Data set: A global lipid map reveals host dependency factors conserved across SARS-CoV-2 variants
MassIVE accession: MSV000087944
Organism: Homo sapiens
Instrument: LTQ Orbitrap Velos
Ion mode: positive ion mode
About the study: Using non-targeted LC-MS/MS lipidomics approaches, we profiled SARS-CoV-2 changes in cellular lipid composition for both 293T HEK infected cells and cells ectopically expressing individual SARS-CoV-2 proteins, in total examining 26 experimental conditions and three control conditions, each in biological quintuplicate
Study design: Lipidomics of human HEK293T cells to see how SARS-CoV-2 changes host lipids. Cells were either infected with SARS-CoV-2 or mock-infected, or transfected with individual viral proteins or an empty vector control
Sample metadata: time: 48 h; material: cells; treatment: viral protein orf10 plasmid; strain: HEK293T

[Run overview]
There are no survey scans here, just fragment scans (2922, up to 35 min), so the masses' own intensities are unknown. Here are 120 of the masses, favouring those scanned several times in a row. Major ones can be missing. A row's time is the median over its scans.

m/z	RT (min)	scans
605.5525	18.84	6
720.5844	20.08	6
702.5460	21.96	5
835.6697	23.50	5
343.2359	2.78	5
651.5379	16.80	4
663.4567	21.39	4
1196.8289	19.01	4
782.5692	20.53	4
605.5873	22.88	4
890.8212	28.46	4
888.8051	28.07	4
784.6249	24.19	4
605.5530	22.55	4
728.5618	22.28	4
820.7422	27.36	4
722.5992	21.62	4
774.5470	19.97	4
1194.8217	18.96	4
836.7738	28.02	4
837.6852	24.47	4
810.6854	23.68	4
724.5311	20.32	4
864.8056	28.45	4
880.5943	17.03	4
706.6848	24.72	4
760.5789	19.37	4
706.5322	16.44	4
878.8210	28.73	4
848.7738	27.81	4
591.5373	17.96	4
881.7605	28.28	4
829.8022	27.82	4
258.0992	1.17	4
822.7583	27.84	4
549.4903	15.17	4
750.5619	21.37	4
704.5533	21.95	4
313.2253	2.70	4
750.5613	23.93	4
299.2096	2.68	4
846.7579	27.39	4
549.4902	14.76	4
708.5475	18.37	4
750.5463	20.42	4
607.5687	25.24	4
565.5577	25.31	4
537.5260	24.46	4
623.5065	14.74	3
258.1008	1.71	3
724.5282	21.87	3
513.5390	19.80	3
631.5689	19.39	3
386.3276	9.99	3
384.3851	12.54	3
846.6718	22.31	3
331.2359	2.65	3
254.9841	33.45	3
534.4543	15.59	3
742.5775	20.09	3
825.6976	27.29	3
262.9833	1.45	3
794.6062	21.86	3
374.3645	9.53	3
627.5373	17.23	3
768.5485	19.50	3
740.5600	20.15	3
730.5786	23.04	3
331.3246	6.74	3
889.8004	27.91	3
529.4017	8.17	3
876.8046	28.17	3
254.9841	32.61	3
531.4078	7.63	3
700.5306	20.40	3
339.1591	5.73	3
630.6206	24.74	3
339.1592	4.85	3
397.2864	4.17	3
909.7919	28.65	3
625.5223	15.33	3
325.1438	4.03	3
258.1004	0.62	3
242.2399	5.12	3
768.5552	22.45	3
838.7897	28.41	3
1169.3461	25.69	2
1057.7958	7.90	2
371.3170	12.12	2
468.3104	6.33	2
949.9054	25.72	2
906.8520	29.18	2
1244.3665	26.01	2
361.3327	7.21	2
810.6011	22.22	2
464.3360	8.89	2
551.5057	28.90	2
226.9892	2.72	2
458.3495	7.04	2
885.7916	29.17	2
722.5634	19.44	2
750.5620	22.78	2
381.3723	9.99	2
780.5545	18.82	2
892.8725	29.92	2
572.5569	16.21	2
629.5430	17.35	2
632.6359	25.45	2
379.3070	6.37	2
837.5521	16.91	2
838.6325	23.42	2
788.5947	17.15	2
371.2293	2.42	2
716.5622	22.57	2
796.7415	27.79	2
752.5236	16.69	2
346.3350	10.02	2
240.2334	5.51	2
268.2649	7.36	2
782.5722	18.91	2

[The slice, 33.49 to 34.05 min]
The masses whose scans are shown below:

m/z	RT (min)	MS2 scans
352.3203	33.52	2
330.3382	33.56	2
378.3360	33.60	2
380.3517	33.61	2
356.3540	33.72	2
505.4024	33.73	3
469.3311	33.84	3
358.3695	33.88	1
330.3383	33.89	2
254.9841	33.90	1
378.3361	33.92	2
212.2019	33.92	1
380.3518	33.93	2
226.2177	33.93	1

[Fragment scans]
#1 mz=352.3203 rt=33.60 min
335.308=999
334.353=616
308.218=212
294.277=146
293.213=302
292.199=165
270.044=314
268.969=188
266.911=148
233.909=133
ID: Best ion formula, uncertain: C20H43NNaO2+. Another ion of the same compound would help confirm this. Much of the strong signal is not assigned to this ion.

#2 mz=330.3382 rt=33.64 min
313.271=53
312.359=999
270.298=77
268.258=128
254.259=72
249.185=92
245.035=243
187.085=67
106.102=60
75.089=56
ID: Best ion formula, uncertain: C20H44NO2+. Much of the strong signal is not assigned to this ion.

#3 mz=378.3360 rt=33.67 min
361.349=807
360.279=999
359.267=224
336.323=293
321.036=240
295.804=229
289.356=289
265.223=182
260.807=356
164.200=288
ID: Best ion formula, uncertain: C22H45NNaO2+. Another ion of the same compound would help confirm this. Much of the strong signal is not assigned to this ion.

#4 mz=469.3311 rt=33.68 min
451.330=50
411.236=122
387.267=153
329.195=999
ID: Best ion formula, uncertain: C28H46NaO4+. This scan alone may not settle the call. Much of the strong signal is not assigned to this ion.

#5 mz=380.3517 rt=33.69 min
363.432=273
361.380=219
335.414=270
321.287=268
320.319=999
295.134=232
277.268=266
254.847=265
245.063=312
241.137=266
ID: Best ion formula, uncertain: C22H47NNaO2+. Another ion of the same compound would help confirm this. Much of the strong signal is not assigned to this ion.

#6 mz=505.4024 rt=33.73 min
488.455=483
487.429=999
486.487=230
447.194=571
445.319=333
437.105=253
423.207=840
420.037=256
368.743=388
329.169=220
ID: Best ion formula, uncertain: C30H53N2O4+. This scan alone may not settle the call. Much of the strong signal is not assigned to this ion.

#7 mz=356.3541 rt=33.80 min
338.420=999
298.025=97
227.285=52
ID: Best ion formula, uncertain: C22H46NO2+. Much of the strong signal is not assigned to this ion.

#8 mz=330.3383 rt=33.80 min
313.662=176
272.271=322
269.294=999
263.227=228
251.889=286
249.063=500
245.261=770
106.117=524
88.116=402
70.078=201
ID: Best ion formula, uncertain: C20H44NO2+. Much of the strong signal is not assigned to this ion.

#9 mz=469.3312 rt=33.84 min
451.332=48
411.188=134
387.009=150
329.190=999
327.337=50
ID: Best ion formula, uncertain: C28H46NaO4+. This scan alone may not settle the call. Much of the strong signal is not assigned to this ion.

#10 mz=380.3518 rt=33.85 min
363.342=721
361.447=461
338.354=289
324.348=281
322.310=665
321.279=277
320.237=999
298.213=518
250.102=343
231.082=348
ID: Best ion formula, uncertain: C22H47NNaO2+. Another ion of the same compound would help confirm this.

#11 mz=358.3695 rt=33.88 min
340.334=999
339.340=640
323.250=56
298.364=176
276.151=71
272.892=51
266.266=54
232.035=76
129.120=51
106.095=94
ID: Ion formula C22H48NO2+; adduct and structure open.
Candidates for C22H44O2 [M+NH4]+, with the chance of each:
0.14 behenic-acid, CCCCCCCCCCCCCCCCCCCCCC(=O)O
0.09 Butyl stearate, CCCCCCCCCCCCCCCCCC(=O)OCCCC
0.04 tetradecan-7-yl octanoate, CCCCCCCC(=O)OC(CCCCCC)CCCCCCC
0.73 something else

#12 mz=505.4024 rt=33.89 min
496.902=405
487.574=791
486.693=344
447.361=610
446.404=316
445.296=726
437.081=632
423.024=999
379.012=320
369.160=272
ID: Best ion formula, uncertain: C30H53N2O4+. This scan alone may not settle the call. Much of the strong signal is not assigned to this ion.

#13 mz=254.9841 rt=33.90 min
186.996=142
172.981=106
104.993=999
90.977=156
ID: Probably not a sample metabolite as such: salt cluster ion, C5H7O6Na4+.

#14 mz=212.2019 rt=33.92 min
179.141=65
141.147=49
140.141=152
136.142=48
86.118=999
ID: Best ion formula, uncertain: C13H26NO+. Much of the strong signal is not assigned to this ion.

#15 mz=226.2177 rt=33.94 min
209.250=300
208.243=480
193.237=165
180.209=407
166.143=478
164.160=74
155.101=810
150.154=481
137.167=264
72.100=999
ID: Best ion formula, uncertain: C14H28NO+. This scan alone may not settle the call. Much of the strong signal is not assigned to this ion.

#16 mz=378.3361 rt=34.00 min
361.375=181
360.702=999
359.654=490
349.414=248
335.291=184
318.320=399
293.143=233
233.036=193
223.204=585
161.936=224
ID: Best ion formula, uncertain: C22H45NNaO2+. Another ion of the same compound would help confirm this. Much of the strong signal is not assigned to this ion.

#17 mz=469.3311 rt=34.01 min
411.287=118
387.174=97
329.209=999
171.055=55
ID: Best ion formula, uncertain: C28H46NaO4+.

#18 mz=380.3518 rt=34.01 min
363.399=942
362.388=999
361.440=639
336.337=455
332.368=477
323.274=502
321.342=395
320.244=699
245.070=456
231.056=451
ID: Best ion formula, uncertain: C22H47NNaO2+. Another ion of the same compound would help confirm this. Much of the strong signal is not assigned to this ion.

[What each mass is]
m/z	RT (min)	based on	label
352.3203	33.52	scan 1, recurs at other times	tentatively C20H43NNaO2+ (the spectrum may be mixed) (perhaps background, or a peak's tail)
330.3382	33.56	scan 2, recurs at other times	tentatively C20H44NO2+ (the spectrum may be mixed) (perhaps background, or a peak's tail)
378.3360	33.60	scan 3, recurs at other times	tentatively C22H45NNaO2+ (the spectrum may be mixed) (perhaps background, or a peak's tail)
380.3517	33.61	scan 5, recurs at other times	tentatively C22H47NNaO2+ (the spectrum may be mixed) (perhaps background, or a peak's tail)
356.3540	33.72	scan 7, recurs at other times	tentatively C22H46NO2+ (the spectrum may be mixed) (perhaps background, or a peak's tail)
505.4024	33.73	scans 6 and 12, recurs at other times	tentatively C30H53N2O4+ (the spectrum may be mixed) (perhaps background, or a peak's tail)
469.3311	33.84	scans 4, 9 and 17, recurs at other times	tentatively C28H46NaO4+ (the spectrum may be mixed) (perhaps background, or a peak's tail)
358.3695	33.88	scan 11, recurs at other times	C22H48NO2+ (perhaps background, or a peak's tail)
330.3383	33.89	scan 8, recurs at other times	tentatively C20H44NO2+ (the spectrum may be mixed) (perhaps background, or a peak's tail)
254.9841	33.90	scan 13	probably a salt cluster ion
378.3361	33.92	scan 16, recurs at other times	tentatively C22H45NNaO2+ (the spectrum may be mixed) (perhaps background, or a peak's tail)
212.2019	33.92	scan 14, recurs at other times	tentatively C13H26NO+ (the spectrum may be mixed) (perhaps background, or a peak's tail)
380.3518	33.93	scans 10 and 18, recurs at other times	tentatively C22H47NNaO2+ (perhaps background, or a peak's tail)
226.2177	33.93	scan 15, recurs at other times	tentatively C14H28NO+ (the spectrum may be mixed) (perhaps background, or a peak's tail)